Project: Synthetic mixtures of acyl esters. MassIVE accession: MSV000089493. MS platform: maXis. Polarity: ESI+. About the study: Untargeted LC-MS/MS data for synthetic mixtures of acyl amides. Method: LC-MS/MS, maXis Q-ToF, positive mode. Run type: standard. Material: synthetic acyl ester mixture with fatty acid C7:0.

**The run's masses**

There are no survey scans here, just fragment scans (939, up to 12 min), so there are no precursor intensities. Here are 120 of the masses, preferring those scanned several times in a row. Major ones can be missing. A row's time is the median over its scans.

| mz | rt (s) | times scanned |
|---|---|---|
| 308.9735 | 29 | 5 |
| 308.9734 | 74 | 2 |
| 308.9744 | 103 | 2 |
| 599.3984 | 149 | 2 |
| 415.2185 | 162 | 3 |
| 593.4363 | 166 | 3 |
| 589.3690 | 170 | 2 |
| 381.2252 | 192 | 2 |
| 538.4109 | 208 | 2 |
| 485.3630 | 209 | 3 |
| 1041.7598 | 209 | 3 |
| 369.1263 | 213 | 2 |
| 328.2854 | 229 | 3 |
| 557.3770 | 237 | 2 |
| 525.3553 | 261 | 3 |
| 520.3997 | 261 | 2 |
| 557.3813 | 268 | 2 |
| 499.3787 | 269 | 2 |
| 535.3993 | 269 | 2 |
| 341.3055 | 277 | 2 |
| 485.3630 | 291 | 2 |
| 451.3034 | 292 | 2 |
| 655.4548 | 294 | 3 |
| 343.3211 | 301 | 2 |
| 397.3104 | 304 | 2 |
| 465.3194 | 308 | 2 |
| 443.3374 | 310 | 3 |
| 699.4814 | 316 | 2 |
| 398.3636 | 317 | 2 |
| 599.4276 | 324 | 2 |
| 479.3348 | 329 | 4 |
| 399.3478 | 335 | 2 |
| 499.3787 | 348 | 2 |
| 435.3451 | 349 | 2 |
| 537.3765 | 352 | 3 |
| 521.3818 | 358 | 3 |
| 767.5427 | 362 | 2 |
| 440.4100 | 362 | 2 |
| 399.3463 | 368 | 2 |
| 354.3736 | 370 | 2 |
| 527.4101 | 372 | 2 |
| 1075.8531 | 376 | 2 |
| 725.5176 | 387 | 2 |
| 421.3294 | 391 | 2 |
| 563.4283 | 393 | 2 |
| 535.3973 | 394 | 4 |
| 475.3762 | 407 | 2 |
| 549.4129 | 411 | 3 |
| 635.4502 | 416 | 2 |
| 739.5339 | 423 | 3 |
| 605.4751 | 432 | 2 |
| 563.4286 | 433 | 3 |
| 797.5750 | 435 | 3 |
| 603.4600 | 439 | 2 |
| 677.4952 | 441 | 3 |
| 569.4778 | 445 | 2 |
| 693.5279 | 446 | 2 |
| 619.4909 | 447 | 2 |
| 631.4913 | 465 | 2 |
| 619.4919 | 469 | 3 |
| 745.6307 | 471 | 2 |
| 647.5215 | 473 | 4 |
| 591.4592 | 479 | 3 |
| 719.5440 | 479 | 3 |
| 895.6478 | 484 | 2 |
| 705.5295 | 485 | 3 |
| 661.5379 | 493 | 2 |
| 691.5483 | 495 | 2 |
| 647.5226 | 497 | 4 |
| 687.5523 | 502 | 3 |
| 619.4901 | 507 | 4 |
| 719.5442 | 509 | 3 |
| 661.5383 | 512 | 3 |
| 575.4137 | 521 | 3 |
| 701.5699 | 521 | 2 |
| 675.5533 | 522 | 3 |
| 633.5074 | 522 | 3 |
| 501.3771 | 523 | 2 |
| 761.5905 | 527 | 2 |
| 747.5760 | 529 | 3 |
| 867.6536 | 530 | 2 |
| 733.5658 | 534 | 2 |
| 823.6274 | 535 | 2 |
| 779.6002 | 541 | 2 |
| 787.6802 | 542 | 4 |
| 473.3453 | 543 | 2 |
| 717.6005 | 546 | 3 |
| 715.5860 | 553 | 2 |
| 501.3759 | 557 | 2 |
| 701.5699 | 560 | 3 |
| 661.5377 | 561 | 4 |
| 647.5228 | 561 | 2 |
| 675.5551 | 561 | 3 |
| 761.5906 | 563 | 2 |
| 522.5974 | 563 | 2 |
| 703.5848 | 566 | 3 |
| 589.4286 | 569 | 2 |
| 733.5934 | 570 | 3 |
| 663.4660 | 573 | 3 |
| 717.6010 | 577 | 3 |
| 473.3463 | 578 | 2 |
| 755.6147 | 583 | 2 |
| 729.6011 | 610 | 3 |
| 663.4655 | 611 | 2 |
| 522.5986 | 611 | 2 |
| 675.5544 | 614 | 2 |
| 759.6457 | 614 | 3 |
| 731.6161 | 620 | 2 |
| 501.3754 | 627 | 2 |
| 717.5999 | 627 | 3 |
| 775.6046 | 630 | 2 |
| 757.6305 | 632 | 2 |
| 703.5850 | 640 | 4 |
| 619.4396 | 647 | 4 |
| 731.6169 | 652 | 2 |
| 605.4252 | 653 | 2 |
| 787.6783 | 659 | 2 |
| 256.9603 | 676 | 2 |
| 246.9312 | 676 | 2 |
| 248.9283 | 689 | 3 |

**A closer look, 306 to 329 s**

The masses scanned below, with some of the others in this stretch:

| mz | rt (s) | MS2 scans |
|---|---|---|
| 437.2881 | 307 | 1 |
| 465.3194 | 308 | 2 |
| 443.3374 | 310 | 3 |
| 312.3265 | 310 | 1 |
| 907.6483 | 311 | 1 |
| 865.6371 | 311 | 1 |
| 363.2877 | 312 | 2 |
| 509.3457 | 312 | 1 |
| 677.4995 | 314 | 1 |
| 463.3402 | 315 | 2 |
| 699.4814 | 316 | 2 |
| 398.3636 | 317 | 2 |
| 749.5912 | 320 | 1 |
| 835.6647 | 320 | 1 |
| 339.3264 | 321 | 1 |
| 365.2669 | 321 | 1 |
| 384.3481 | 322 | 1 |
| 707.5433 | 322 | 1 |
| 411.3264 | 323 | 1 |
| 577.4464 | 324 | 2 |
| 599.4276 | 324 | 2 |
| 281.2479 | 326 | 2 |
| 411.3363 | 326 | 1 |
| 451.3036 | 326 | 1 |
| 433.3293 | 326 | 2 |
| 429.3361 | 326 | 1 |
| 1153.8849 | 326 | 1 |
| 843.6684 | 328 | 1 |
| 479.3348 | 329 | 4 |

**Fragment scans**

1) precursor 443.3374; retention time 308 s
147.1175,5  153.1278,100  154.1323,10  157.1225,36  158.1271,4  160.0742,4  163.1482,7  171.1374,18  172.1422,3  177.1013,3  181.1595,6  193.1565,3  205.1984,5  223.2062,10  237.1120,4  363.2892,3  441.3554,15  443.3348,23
C25H47O6+; most likely C25H46O6 as [M+H]+. No structure assigned. Confidence 0.98. Class: Fatty Acyls.
Peak formulas, by exact mass:
m/z 443.3348 C25H47O6+ (precursor)
m/z 223.2062 C15H27O+
m/z 181.1595 C12H21O+
m/z 171.1374 C10H19O2+
m/z 163.1482 C12H19+
m/z 157.1225 C9H17O2+
m/z 153.1278 C10H17O+
m/z 147.1175 C11H15+

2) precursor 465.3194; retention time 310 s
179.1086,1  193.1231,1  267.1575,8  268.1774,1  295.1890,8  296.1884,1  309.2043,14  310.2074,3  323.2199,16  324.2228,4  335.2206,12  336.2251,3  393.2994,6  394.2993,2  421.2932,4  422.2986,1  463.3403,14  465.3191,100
Elutes with scan 1, and the two masses fit one molecule, C25H46O6, as [M+H]+ there and [M+Na]+ here. The ion is then C25H46NaO6+.
Peak formulas, by exact mass:
m/z 465.3191 C25H46NaO6+ (precursor)
m/z 421.2932 C23H42NaO5+ (loss of C2H4O)
m/z 335.2206 C18H32NaO4+
m/z 323.2199 C17H32NaO4+
m/z 309.2043 C16H30NaO4+
m/z 295.1890 C15H28NaO4+
m/z 267.1575 C13H24NaO4+
m/z 193.1231 C12H17O2+

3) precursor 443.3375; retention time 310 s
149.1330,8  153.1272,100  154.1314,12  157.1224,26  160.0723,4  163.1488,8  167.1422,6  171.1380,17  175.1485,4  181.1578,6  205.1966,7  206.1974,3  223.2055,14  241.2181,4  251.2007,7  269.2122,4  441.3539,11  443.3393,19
C25H47O6+; most likely C25H46O6 as [M+H]+. No structure assigned. Confidence 0.96. Class: Fatty Acyls.
Peak formulas, by exact mass:
m/z 443.3393 C25H47O6+ (precursor)
m/z 251.2007 C16H27O2+
m/z 223.2055 C15H27O+
m/z 171.1380 C10H19O2+
m/z 163.1488 C12H19+
m/z 157.1224 C9H17O2+
m/z 153.1272 C10H17O+
m/z 149.1330 C11H17+

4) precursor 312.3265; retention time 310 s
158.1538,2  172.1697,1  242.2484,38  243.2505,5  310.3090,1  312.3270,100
[M+H]+ of C20H41NO; a weak lead is amylamine-C15:0, CCCCCCCCCCCCCCC(=O)NCCCCC or something close to it. Confidence 0.53. Class: Fatty Acyls.
Peak formulas, by exact mass:
m/z 312.3270 C20H42NO+ (precursor)
m/z 242.2484 C15H32NO+ (loss of C5H10)
m/z 158.1538 C9H20NO+

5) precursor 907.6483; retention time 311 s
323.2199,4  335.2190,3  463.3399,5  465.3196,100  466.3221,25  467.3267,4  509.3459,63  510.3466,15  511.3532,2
Appears at about the same time as scan 1, and together they fit one molecule, C25H46O6, as [M+H]+ there and [2M+Na]+ here. So this ion is probably C50H92NaO12+.
Peak formulas, by exact mass:
m/z 463.3399 C26H48NaO5+

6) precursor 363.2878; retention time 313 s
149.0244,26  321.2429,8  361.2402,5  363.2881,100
Best ion formula, uncertain: C21H40NaO3+. This scan alone may not settle the call.

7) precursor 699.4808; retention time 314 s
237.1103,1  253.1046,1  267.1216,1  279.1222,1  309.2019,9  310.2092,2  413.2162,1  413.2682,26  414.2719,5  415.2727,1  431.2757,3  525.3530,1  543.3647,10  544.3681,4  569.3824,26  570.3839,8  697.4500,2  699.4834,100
Best ion formula, uncertain: C40H68NaO8+. This scan alone may not settle the call. Confidence 0.78.
Peak formulas, by exact mass:
m/z 699.4834 C40H68NaO8+ (precursor)
m/z 569.3824 C33H54NaO6+
m/z 543.3647 C31H52NaO6+
m/z 431.2757 C24H40NaO5+
m/z 253.1046 C11H18NaO5+
m/z 237.1103 C11H18NaO4+

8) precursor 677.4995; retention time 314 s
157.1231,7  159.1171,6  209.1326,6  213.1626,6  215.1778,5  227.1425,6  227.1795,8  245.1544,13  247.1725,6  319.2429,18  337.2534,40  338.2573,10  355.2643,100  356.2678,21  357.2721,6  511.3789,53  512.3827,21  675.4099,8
Best ion formula, uncertain: C40H69O8+. Another ion of the same compound would help confirm this. Confidence 0.56.
Peak formulas, by exact mass:
m/z 355.2643 C24H35O2+
m/z 337.2534 C24H33O+
m/z 319.2429 C24H31+
m/z 245.1544 C16H21O2+
m/z 227.1795 C17H23+
m/z 227.1425 C16H19O+
m/z 209.1326 C16H17+
m/z 159.1171 C12H15+
m/z 157.1231 C9H17O2+

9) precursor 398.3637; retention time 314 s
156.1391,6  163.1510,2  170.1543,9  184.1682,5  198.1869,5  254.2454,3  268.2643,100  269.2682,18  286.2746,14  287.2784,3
C24H48NO3+; most likely C24H47NO3 as [M+H]+. No structure assigned. Confidence 0.70.
Peak formulas, by exact mass:
m/z 286.2746 C17H36NO2+
m/z 268.2643 C17H34NO+
m/z 170.1543 C10H20NO+
m/z 156.1391 C9H18NO+

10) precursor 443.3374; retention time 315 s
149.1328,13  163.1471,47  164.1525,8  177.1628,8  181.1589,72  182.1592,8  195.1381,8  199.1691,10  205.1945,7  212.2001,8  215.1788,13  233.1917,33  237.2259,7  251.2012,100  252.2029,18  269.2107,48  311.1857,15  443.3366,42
C25H47O6+; most likely C25H46O6 as [M+H]+. No structure assigned. This scan alone may not settle the call. Confidence 0.91.
Peak formulas, by exact mass:
m/z 443.3366 C25H47O6+ (precursor)
m/z 269.2107 C16H29O3+
m/z 251.2012 C16H27O2+
m/z 215.1788 C16H23+
m/z 205.1945 C15H25+
m/z 199.1691 C12H23O2+
m/z 195.1381 C12H19O2+
m/z 181.1589 C12H21O+
m/z 149.1328 C11H17+

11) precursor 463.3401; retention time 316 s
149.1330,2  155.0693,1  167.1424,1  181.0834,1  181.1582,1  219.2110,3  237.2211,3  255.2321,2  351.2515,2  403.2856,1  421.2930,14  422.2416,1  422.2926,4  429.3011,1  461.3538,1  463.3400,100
Formula candidates: C26H48NaO5+ 0.10. Neutral losses: C3H6 to 421.2930. By mass alone: 149.1330 C11H17+.

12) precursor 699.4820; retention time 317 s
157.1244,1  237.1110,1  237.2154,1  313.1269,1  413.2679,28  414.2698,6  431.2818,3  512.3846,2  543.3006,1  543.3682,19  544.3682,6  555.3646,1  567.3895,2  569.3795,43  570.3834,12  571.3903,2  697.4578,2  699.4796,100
Best ion formula, uncertain: C40H68NaO8+. This scan alone may not settle the call. Confidence 0.78.
Peak formulas, by exact mass:
m/z 699.4796 C40H68NaO8+ (precursor)
m/z 569.3795 C33H54NaO6+
m/z 431.2818 C26H39O5+

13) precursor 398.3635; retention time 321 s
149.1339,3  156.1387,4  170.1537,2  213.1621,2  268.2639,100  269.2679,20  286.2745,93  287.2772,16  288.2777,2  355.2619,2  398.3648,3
C24H48NO3+; most likely C24H47NO3 as [M+H]+. No structure assigned. Confidence 0.70.
Peak formulas, by exact mass:
m/z 398.3648 C24H48NO3+ (precursor)
m/z 286.2745 C17H36NO2+
m/z 268.2639 C17H34NO+

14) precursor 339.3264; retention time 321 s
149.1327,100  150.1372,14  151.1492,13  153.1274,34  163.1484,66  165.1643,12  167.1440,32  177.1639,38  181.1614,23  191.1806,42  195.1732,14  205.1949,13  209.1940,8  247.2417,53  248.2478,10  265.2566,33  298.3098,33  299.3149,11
C22H43O2+; most likely C22H42O2 as [M+H]+. No structure assigned. Confidence 0.70. Class: Fatty Acyls. This scan alone may not settle the call.
Peak formulas, by exact mass:
m/z 177.1639 C13H21+
m/z 167.1440 C11H19O+
m/z 165.1643 C12H21+
m/z 163.1484 C12H19+
m/z 153.1274 C10H17O+
m/z 151.1492 C11H19+
m/z 149.1327 C11H17+

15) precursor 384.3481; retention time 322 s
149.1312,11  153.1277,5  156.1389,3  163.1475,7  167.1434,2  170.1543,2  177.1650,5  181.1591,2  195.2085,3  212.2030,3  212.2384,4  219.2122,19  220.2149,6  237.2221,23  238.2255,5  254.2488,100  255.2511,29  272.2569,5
C23H46NO3+; most likely C23H45NO3 as [M+H]+. No structure assigned. Confidence 0.90.
Peak formulas, by exact mass:
m/z 254.2488 C16H32NO+
m/z 237.2221 C16H29O+
m/z 163.1475 C12H19+
m/z 153.1277 C10H17O+

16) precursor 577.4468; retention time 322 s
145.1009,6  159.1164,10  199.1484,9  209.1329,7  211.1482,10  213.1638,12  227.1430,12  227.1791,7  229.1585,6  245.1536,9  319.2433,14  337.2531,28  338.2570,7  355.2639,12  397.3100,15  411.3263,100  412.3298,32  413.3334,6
The ion is C35H61O6+. This scan alone may not settle the call. Much of the strong signal is not assigned to this ion.

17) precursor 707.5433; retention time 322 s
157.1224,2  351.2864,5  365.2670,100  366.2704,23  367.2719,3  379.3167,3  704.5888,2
Best ion formula, uncertain: C40H76NaO8+. Confidence 0.64.
Peak formulas, by exact mass:
m/z 365.2670 C20H38NaO4+
m/z 351.2864 C20H40NaO3+

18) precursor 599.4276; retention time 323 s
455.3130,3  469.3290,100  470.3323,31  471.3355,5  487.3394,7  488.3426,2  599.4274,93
C35H60NaO6+; most likely C35H60O6 as [M+Na]+. No structure assigned. Confidence 0.84. Class: Steroids and steroid derivatives. This scan alone may not settle the call.
Peak formulas, by exact mass:
m/z 599.4274 C35H60NaO6+ (precursor)
m/z 487.3394 C28H48NaO5+
m/z 469.3290 C28H46NaO4+

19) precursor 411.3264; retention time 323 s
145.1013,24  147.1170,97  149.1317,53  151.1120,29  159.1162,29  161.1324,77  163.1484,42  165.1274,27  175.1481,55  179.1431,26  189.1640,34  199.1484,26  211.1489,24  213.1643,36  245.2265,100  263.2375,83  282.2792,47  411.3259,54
Best ion formula, uncertain: C28H43O2+. Confidence 0.61.
Peak formulas, by exact mass:
m/z 411.3259 C28H43O2+ (precursor)
m/z 263.2375 C18H31O+
m/z 245.2265 C18H29+
m/z 213.1643 C16H21+
m/z 211.1489 C16H19+
m/z 199.1484 C15H19+
m/z 189.1640 C14H21+
m/z 179.1431 C12H19O+
m/z 175.1481 C13H19+
m/z 165.1274 C11H17O+
m/z 163.1484 C12H19+
m/z 161.1324 C12H17+
m/z 159.1162 C12H15+
m/z 151.1120 C10H15O+
m/z 149.1317 C11H17+
m/z 147.1170 C11H15+
m/z 145.1013 C11H13+

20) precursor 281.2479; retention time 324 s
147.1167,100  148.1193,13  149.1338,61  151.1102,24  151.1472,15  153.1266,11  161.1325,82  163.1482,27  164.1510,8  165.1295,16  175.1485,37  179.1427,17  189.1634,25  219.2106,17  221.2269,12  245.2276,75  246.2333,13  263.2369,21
Formula candidates: C18H33O2+ 0.76. Top candidate: [M+H]+ of C18H32O2. Assuming C18H33O2+: fragments: 263.2369 C18H31O+, 245.2276 C18H29+, 221.2269 C16H29+, 219.2106 C16H27+, 179.1427 C12H19O+, 163.1482 C12H19+, 153.1266 C10H17O+, 147.1167 C11H15+. Neutral losses: H2O to 263.2369, 2 H2O to 245.2276, C2H4O2 to 221.2269.

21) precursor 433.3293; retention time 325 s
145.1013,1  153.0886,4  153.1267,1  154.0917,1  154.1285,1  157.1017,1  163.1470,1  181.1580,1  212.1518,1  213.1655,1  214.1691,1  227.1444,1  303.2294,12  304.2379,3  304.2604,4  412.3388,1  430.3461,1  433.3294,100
Best ion formula, uncertain: C27H45O4+. This scan alone may not settle the call.

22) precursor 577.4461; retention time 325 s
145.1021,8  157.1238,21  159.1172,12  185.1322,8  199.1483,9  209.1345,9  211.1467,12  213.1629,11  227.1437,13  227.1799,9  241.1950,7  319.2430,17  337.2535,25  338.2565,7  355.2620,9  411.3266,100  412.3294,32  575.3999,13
Appears at about the same time as scan 18, and together they fit one molecule, C35H60O6, as [M+Na]+ there and [M+H]+ here. So this ion is probably C35H61O6+.

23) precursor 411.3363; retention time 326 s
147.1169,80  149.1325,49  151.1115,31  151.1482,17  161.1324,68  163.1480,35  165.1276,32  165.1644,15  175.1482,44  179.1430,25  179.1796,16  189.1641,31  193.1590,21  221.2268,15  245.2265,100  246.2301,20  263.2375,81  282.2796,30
Formula candidates: C27H43N2O+ 0.43. By mass alone: 165.1644 C12H21+, 165.1276 C11H17O+, 163.1480 C12H19+, 161.1324 C12H17+, 151.1482 C11H19+, 149.1325 C11H17+, 147.1169 C11H15+.

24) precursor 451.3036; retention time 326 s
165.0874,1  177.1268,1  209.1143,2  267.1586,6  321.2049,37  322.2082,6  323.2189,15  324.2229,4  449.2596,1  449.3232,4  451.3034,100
Tentatively Triheptanoin, CCCCCCC(=O)OCC(COC(=O)CCCCCC)OC(=O)CCCCCC (C24H44O6, [M+Na]+). Confidence 0.61. Class: Glycerolipids.
Chance of each structure for C24H44O6 [M+Na]+:
Triheptanoin, CCCCCCC(=O)OCC(COC(=O)CCCCCC)OC(=O)CCCCCC (0.61)
Sorbitan monooleate, CCCCCCCCC=CCCCCCCCC(=O)OCC(O)C1OCC(O)C1O (0.11)
other (0.28)
Peak formulas, by exact mass:
m/z 451.3034 C24H44NaO6+ (precursor)
m/z 323.2189 C17H32NaO4+
m/z 321.2049 C17H30NaO4+
m/z 267.1586 C15H23O4+
m/z 209.1143 C10H18NaO3+

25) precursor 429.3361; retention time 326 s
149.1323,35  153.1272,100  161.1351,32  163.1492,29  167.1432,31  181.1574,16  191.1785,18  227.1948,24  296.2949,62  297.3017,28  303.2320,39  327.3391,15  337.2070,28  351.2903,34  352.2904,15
Best ion formula, uncertain: C28H45O3+. Confidence 0.86.
Peak formulas, by exact mass:
m/z 351.2903 C22H39O3+ (loss of C6H6)
m/z 303.2320 C20H31O2+
m/z 167.1432 C11H19O+
m/z 163.1492 C12H19+
m/z 153.1272 C10H17O+
m/z 149.1323 C11H17+

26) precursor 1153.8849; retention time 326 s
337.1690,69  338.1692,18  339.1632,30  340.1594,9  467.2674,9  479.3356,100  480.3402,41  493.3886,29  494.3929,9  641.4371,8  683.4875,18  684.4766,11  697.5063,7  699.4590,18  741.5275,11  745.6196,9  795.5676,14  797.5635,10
Best ion formula, uncertain: C70H121O12+. This scan alone may not settle the call. Confidence 0.69.
Peak formulas, by exact mass:
m/z 745.6196 C43H85O9+
m/z 741.5275 C45H73O8+
m/z 697.5063 C43H69O7+
m/z 683.4875 C42H67O7+
m/z 493.3886 C30H53O5+
m/z 479.3356 C28H47O6+

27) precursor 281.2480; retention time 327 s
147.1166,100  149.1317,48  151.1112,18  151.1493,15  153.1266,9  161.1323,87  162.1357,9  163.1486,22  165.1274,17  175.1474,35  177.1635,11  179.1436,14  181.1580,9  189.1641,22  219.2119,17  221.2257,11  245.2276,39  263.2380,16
C18H33O2+; most likely C18H32O2 as [M+H]+. No structure assigned. Confidence 0.91.
Peak formulas, by exact mass:
m/z 263.2380 C18H31O+ (loss of H2O)
m/z 245.2276 C18H29+ (loss of 2 H2O)
m/z 221.2257 C16H29+ (loss of C2H4O2)
m/z 219.2119 C16H27+ (loss of C2H6O2)
m/z 181.1580 C12H21O+
m/z 179.1436 C12H19O+
m/z 177.1635 C13H21+
m/z 165.1274 C11H17O+
m/z 163.1486 C12H19+
m/z 153.1266 C10H17O+
m/z 151.1493 C11H19+
m/z 151.1112 C10H15O+
m/z 149.1317 C11H17+
m/z 147.1166 C11H15+

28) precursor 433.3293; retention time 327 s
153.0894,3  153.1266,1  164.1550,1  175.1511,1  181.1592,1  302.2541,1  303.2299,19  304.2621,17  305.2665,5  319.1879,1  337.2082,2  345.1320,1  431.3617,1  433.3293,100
Formula candidates: C25H46NaO4+ 0.12.

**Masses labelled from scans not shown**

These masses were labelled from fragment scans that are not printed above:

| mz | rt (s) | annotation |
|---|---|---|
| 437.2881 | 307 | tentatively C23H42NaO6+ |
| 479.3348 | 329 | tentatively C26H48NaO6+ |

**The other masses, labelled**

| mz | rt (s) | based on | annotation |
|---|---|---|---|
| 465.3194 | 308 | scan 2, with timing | probably [M+Na]+ of the molecule that gives 443.3374 (C25H46O6) |
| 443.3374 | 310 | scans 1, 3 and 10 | probably C25H46O6 [M+H]+ |
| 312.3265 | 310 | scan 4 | tentatively amylamine-C15:0 or an isomer, C20H41NO [M+H]+ |
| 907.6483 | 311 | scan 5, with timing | probably [2M+Na]+ of the molecule that gives 443.3374 (C25H46O6) |
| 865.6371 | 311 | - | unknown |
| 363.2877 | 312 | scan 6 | tentatively C21H40NaO3+ |
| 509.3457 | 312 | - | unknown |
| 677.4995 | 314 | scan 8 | tentatively C40H69O8+ |
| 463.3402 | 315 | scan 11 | unknown |
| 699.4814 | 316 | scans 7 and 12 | tentatively C40H68NaO8+ |
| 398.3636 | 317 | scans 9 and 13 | probably C24H47NO3 [M+H]+ |
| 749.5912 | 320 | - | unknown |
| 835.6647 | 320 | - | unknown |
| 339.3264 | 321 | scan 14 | probably C22H42O2 [M+H]+ |
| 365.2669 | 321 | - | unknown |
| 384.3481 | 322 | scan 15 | probably C23H45NO3 [M+H]+ |
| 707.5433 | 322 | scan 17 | tentatively C40H76NaO8+ |
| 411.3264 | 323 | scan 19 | tentatively C28H43O2+ |
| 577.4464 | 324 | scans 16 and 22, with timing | probably [M+H]+ of the molecule that gives 599.4276 (C35H60O6) |
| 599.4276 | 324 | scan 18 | probably C35H60O6 [M+Na]+ |
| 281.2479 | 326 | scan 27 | probably C18H32O2 [M+H]+ |
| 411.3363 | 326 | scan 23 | unknown |
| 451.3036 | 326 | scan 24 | tentatively Triheptanoin, C24H44O6 [M+Na]+, often an added standard |
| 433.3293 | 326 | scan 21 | tentatively C27H45O4+ |
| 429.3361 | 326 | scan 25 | tentatively C28H45O3+ |
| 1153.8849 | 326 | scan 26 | tentatively C70H121O12+ |
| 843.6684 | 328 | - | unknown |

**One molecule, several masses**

- At 310 s, 3 masses probably come from one molecule, C25H46O6: 443.3374 [M+H]+, 465.3194 [M+Na]+ and 907.6483 [2M+Na]+.
- At 324 s, 2 masses probably come from one molecule, C35H60O6: 599.4276 [M+Na]+ and 577.4464 [M+H]+.